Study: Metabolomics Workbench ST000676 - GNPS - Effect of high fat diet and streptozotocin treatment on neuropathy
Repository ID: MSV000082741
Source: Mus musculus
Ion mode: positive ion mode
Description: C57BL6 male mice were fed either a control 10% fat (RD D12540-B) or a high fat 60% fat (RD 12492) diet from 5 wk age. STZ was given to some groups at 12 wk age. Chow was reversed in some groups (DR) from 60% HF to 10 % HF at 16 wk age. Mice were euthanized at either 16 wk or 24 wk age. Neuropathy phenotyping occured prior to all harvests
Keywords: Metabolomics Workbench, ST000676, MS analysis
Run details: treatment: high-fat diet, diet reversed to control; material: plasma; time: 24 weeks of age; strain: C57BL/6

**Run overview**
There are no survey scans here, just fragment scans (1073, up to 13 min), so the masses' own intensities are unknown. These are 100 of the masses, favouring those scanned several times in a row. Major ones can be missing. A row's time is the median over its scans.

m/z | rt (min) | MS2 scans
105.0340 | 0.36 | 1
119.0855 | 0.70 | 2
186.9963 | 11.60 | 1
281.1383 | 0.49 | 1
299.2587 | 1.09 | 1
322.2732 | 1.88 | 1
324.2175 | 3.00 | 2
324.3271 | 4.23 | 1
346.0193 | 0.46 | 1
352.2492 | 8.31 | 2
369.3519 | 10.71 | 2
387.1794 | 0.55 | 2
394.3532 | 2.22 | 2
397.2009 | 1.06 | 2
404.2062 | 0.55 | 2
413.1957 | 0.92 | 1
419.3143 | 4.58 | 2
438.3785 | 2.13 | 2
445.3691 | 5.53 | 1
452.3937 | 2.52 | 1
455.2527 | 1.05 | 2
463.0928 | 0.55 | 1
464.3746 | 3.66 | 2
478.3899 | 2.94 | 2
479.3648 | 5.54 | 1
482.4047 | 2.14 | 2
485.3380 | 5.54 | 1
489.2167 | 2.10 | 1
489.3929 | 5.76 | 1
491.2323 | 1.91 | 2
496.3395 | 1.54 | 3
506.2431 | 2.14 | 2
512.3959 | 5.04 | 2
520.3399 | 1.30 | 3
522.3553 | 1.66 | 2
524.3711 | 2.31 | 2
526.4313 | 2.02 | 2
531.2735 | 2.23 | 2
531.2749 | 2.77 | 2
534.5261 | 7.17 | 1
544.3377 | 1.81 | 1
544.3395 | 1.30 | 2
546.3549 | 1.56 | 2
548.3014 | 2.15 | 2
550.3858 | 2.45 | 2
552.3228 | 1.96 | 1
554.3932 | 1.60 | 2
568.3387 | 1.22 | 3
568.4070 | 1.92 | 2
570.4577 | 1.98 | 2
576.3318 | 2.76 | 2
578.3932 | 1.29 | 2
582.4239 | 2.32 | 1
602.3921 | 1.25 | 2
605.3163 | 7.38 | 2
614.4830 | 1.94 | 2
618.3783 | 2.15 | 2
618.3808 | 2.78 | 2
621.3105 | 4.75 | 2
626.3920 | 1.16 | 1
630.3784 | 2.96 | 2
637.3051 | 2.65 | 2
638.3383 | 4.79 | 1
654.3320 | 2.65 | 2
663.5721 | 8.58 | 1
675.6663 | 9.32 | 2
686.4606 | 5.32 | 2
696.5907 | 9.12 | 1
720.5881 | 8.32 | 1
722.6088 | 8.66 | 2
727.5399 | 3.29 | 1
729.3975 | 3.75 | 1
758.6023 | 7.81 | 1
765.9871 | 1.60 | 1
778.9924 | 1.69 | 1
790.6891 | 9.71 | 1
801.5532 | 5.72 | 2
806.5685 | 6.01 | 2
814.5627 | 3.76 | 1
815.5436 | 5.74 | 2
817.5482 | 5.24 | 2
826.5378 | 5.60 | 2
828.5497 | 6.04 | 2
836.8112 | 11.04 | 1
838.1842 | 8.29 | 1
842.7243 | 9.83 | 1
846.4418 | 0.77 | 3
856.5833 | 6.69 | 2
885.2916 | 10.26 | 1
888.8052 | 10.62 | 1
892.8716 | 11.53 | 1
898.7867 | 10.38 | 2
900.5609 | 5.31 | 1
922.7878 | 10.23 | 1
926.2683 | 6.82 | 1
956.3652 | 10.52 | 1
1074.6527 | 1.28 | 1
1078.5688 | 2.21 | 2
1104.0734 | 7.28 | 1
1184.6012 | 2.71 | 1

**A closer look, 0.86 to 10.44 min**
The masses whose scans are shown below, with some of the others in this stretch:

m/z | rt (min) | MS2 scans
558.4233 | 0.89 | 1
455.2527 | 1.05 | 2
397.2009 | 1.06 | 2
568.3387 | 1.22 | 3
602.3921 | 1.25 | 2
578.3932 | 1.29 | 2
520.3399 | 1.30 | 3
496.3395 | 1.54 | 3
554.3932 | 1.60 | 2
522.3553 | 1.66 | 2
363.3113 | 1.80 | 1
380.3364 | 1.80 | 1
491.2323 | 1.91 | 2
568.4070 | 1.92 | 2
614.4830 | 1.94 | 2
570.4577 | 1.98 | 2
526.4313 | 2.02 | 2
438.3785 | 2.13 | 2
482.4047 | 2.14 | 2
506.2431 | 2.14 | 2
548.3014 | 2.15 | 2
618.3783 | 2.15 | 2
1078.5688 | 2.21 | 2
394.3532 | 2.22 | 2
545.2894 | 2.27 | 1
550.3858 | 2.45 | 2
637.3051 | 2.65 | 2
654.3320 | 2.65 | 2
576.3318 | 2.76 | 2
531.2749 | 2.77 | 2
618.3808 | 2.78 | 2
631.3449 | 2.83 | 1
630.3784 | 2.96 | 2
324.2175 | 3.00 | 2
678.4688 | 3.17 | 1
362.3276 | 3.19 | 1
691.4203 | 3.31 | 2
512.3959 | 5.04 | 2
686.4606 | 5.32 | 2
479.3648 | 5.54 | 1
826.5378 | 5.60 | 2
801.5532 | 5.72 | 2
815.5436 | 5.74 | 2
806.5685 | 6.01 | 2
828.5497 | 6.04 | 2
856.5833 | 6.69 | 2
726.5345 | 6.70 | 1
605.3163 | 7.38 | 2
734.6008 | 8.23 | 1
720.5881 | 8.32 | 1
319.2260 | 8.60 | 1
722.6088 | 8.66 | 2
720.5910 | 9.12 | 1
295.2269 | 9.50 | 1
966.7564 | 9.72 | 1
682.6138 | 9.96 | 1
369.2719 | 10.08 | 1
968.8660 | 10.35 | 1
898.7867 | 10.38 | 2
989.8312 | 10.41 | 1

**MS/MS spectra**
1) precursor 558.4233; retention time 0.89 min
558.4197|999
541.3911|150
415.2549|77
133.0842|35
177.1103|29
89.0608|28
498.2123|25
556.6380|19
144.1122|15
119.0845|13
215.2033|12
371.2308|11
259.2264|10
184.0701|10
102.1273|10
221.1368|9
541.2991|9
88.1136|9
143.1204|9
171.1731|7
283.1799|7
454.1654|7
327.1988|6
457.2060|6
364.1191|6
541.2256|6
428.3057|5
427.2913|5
Tentatively CCCCCCCCCOCCOCCOCCOCCOCCOCCOCCOCCOCCO (C27H56O10, [M+NH4]+). (p = 0.54).
Assigned peaks: m/z 119.0845 C9H11+ | m/z 171.1731 C11H23O+ | m/z 221.1368 C10H21O5+ | m/z 259.2264 C15H31O3+ | m/z 327.1988 C14H31O8+ | m/z 415.2549 C18H39O10+ | m/z 541.3911 C27H57O10+ | m/z 558.4197 C27H60NO10+ (precursor)
Ranked candidates for C27H56O10 [M+NH4]+: 0.54 CCCCCCCCCOCCOCCOCCOCCOCCOCCOCCOCCOCCO | 0.46 something else

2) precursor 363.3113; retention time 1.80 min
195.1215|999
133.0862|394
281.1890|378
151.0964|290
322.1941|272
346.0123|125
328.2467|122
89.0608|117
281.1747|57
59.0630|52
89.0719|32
Ion C20H43O5+, likely [M+H]+ of C20H42O5; structure open. (p = 0.94).
Assigned peaks: m/z 151.0964 C6H15O4+ | m/z 195.1215 C8H19O5+
Ranked candidates for C20H42O5 [M+H]+: 0.44 3,6,9,12-Tetraoxatetracosan-1-ol, CCCCCCCCCCCCOCCOCCOCCOCCO | 0.04 2-[2-[2-[2-(2-methylundecoxy)ethoxy]ethoxy]ethoxy]ethanol, CCCCCCCCCC(C)COCCOCCOCCOCCO | 0.52 something else

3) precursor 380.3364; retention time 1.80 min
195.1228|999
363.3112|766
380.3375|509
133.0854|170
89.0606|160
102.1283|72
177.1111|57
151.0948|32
Elutes with scan 2, and together they fit one molecule, C20H42O5, as [M+H]+ there and [M+NH4]+ here. [M+NH4]+ of C20H42O5; probably 3,6,9,12-Tetraoxatetracosan-1-ol, CCCCCCCCCCCCOCCOCCOCCOCCO or a near isomer. (p = 0.79).
Assigned peaks: m/z 195.1228 C8H19O5+ | m/z 363.3112 C20H43O5+ | m/z 380.3375 C20H46NO5+ (precursor)

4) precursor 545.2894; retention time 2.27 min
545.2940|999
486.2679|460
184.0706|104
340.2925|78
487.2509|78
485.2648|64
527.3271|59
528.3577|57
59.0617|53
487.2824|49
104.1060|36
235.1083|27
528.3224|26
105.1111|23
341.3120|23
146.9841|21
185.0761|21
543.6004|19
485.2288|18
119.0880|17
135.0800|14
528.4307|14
Neutral losses: C2H4O2 to 485.2648. Low-mass fragments fit 104.1060 C5H14NO+. Formula: undetermined. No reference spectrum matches.

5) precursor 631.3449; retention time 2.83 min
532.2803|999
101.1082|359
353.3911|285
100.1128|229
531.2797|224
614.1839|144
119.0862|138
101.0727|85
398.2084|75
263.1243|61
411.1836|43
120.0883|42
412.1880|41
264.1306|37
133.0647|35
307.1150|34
Low-mass fragments fit 119.0862 C9H11+, 101.1082 C5H13N2+, 100.1128 C6H14N+. Formula: undetermined. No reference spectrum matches.

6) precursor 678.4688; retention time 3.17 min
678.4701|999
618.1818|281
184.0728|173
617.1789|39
Best ion formula, uncertain: C35H69NO9P+.

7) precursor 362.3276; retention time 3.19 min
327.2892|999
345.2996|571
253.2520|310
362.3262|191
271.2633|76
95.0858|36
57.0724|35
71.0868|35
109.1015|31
Likely the lipid MG 17:0 (C20H40O4, [M+NH4]+). (p = 0.83).
Assigned peaks: m/z 253.2520 C17H33O+ | m/z 271.2633 C17H35O2+ | m/z 327.2892 C20H39O3+ | m/z 345.2996 C20H41O4+ | m/z 362.3262 C20H44NO4+ (precursor)

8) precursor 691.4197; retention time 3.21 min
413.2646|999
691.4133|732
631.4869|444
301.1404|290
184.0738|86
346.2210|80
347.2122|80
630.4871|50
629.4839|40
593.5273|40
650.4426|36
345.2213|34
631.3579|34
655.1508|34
Best ion formula, uncertain: C40H60NaO8+. A better scan would help confirm this. (p = 0.84).
Assigned peaks: m/z 301.1404 C16H22NaO4+ | m/z 413.2646 C24H38NaO4+ | m/z 691.4133 C40H60NaO8+ (precursor)

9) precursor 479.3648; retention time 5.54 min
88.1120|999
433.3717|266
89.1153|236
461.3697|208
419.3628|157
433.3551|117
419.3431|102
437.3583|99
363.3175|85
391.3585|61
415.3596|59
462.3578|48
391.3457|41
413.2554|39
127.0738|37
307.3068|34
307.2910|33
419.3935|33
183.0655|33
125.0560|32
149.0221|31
Neutral losses: C2H4O2 to 419.3431. Low-mass fragments fit 88.1120 C5H14N+. Candidate ion formulas, none certain: C31H47N2O2+, score 0.20. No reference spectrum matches.

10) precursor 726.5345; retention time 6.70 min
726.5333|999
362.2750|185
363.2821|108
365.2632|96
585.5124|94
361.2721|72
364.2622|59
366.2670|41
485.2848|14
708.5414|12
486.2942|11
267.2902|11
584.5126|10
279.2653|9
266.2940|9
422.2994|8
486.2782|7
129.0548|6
Tentatively the lipid PE O-36:5 (C41H74NO7P, [M+H]+). What was isolated is the M+2 isotope of that ion. (p = 0.69)

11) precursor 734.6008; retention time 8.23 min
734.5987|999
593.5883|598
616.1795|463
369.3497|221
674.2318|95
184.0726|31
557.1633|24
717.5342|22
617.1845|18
The ion is C41H85NO7P+. (p = 0.98).
Assigned peaks: m/z 184.0726 C5H15NO4P+ | m/z 369.3497 C27H45+ | m/z 593.5883 C39H77O3+ | m/z 734.5987 C41H85NO7P+ (precursor)

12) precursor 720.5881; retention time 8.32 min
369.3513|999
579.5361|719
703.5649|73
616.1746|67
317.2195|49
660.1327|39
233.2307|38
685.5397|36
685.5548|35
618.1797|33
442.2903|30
The ion is C47H78NO4+. (p = 0.99).
Assigned peaks: m/z 369.3513 C27H45+ | m/z 703.5649 C47H75O4+

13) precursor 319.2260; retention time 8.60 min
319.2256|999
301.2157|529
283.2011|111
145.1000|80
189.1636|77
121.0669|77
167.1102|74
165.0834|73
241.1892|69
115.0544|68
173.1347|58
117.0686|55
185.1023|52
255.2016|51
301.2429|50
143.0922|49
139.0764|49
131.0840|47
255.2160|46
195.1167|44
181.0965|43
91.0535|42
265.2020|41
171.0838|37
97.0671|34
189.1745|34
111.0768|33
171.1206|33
The ion is C20H31O3+. (p = 0.97).
Assigned peaks: m/z 91.0535 C7H7+ | m/z 115.0544 C9H7+ | m/z 117.0686 C9H9+ | m/z 145.1000 C11H13+ | m/z 189.1636 C14H21+ | m/z 301.2157 C20H29O2+ | m/z 319.2256 C20H31O3+ (precursor)

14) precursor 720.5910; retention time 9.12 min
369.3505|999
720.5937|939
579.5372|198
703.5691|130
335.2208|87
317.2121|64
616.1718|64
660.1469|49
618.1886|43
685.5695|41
Ion C47H78NO4+, likely [M+NH4]+ of C47H74O4; structure open. (p = 0.96). Class: Steroids and steroid derivatives.
Assigned peaks: m/z 317.2121 C20H29O3+ | m/z 335.2208 C20H31O4+ | m/z 369.3505 C27H45+ | m/z 703.5691 C47H75O4+ | m/z 720.5937 C47H78NO4+ (precursor)
Ranked candidates for C47H74O4 [M+NH4]+: 0.54 CCCCCC(O)C=CC1C(=O)C=CC1CC=CCCCC(=O)OC1CCC2(C)C(=CCC3C2CCC2(C)C(C(C)CCCC(C)C)CCC32)C1 | 0.46 something else

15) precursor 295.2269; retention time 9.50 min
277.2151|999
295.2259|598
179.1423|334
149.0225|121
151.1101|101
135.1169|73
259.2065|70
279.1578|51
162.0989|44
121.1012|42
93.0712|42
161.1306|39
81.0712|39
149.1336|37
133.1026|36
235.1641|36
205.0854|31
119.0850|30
Tentative: FA 18:3;O (C18H30O3, [M+H]+).
Assigned peaks: m/z 119.0850 C9H11+ | m/z 121.1012 C9H13+ | m/z 135.1169 C10H15+ | m/z 179.1423 C12H19O+ | m/z 259.2065 C18H27O+ | m/z 277.2151 C18H29O2+ | m/z 295.2259 C18H31O3+ (precursor)

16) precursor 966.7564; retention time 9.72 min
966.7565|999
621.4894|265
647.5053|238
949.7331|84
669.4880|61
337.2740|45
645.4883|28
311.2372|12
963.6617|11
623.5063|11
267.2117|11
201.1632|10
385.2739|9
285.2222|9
The ion is C63H100NO6+. (p = 0.99). Class: Glycerolipids.
Assigned peaks: m/z 267.2117 C20H27+ | m/z 311.2372 C22H31O+ | m/z 337.2740 C21H37O3+ | m/z 645.4883 C43H65O4+ | m/z 669.4880 C45H65O4+ | m/z 949.7331 C63H97O6+ | m/z 966.7565 C63H100NO6+ (precursor)

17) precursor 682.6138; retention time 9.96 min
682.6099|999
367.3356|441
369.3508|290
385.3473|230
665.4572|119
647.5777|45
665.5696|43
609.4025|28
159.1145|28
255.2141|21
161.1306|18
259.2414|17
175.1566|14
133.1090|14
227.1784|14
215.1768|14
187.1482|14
Likely the lipid CE 18:2;O (C45H76O3, [M+NH4]+). (p = 0.89).
Assigned peaks: m/z 367.3356 C27H43+ | m/z 369.3508 C27H45+ | m/z 385.3473 C27H45O+ | m/z 647.5777 C45H75O2+ | m/z 682.6099 C45H80NO3+ (precursor)

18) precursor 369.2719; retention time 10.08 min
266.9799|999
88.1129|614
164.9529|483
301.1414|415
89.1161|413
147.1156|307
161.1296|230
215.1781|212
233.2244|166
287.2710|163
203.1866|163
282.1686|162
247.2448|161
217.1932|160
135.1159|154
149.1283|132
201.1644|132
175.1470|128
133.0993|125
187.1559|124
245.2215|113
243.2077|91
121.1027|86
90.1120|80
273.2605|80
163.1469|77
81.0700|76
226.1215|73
Low-mass fragments fit 88.1129 C5H14N+, 81.0700 C6H9+. Formula: undetermined. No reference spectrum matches.

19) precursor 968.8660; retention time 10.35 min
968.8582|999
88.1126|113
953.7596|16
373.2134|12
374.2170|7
Best ion formula, uncertain: C62H114NO6+. A better scan would help confirm this. (p = 0.72).
Assigned peaks: m/z 373.2134 C26H29O2+ | m/z 968.8582 C62H114NO6+ (precursor)

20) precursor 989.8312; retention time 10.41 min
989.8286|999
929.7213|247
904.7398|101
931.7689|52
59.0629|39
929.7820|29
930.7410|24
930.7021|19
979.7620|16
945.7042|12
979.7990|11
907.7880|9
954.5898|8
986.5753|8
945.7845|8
Best ion formula, uncertain: C63H109N2O6+. This ion alone may not settle the call.

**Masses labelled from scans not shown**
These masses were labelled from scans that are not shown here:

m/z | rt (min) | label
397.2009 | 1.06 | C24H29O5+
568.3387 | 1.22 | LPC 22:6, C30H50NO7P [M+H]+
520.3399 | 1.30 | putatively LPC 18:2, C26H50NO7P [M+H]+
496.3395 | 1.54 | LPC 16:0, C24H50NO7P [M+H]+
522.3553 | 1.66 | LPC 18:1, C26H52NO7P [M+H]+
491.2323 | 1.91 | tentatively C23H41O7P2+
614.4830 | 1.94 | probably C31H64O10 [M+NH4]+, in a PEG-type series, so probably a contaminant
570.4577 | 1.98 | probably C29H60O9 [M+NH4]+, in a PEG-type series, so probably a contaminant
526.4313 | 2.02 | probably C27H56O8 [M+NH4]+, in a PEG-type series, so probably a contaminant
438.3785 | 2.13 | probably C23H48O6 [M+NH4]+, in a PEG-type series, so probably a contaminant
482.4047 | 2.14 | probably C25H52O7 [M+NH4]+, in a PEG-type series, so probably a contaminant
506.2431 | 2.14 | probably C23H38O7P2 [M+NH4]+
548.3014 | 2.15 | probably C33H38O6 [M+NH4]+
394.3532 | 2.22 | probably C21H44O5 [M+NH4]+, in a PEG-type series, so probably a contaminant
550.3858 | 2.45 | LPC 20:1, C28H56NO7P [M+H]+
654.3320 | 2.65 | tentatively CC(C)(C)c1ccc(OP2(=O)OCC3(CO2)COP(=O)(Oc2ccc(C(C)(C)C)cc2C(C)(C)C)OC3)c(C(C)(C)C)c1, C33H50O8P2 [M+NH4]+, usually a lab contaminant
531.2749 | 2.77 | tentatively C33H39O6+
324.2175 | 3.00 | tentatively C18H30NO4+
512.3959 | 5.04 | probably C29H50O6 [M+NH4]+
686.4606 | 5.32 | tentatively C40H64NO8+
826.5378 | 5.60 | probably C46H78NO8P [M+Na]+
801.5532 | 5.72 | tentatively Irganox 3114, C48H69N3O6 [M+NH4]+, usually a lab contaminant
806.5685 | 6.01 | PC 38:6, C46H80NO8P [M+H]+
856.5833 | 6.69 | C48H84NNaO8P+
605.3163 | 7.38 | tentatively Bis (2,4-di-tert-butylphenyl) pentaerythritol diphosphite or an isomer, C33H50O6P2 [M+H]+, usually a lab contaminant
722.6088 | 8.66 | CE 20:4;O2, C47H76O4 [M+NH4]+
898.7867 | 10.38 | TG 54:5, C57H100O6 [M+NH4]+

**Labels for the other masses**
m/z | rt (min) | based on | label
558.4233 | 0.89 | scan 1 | tentatively CCCCCCCCCOCCOCCOCCOCCOCCOCCOCCOCCOCCO, C27H56O10 [M+NH4]+, usually a lab contaminant
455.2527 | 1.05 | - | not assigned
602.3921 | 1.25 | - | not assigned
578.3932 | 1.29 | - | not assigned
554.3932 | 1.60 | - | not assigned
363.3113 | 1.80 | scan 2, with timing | probably [M+H]+ of the molecule that gives 380.3364 (likely 3,6,9,12-Tetraoxatetracosan-1-ol or an isomer), usually a lab contaminant
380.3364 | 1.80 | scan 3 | likely 3,6,9,12-Tetraoxatetracosan-1-ol or an isomer, C20H42O5 [M+NH4]+, usually a lab contaminant
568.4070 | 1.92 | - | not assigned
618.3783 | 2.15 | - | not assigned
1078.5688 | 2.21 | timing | probably [2M+NH4]+ of the molecule that gives 548.3014 (C33H38O6)
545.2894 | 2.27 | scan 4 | not assigned
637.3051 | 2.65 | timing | probably [M+H]+ of the molecule that gives 654.3320 (C33H50O8P2), usually a lab contaminant
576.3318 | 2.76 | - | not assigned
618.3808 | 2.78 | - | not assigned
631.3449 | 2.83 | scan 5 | not assigned
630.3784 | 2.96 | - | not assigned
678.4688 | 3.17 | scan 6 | tentatively C35H69NO9P+
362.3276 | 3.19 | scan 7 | likely MG 17:0, C20H40O4 [M+NH4]+
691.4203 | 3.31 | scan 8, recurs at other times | tentatively C40H60NaO8+ (perhaps background, or a peak's tail)
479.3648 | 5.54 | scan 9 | not assigned
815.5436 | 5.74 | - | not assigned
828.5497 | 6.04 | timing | probably [M+Na]+ of the molecule that gives 806.5685 (PC 38:6)
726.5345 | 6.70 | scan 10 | perhaps an isotope peak of C41H75NO7P+
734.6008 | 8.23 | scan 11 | C41H85NO7P+
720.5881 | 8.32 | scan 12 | C47H78NO4+
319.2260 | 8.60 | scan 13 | C20H31O3+
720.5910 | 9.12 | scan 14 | probably C47H74O4 [M+NH4]+
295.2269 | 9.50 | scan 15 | tentatively FA 18:3;O or an isomer, C18H30O3 [M+H]+
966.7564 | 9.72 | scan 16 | C63H100NO6+
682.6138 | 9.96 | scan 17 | likely CE 18:2;O, C45H76O3 [M+NH4]+
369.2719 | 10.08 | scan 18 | not assigned
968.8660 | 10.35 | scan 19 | tentatively C62H114NO6+
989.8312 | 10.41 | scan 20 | tentatively C63H109N2O6+

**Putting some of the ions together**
- At 1.80 min, 2 masses probably come from one molecule, likely 3,6,9,12-Tetraoxatetracosan-1-ol or an isomer (C20H42O5), usually a lab contaminant: 380.3364 [M+NH4]+ and 363.3113 [M+H]+.
- At 2.15 min, 2 masses probably come from one molecule, C33H38O6: 548.3014 [M+NH4]+ and 1078.5688 [2M+NH4]+.
- At 2.65 min, 2 masses probably come from one molecule, tentatively CC(C)(C)c1ccc(OP2(=O)OCC3(CO2)COP(=O)(Oc2ccc(C(C)(C)C)cc2C(C)(C)C)OC3)c(C(C)(C)C)c1 (C33H50O8P2), usually a lab contaminant: 654.3320 [M+NH4]+ and 637.3051 [M+H]+.
- At 6.01 min, 2 masses probably come from one molecule, PC 38:6 (C46H80NO8P): 806.5685 [M+H]+ and 828.5497 [M+Na]+.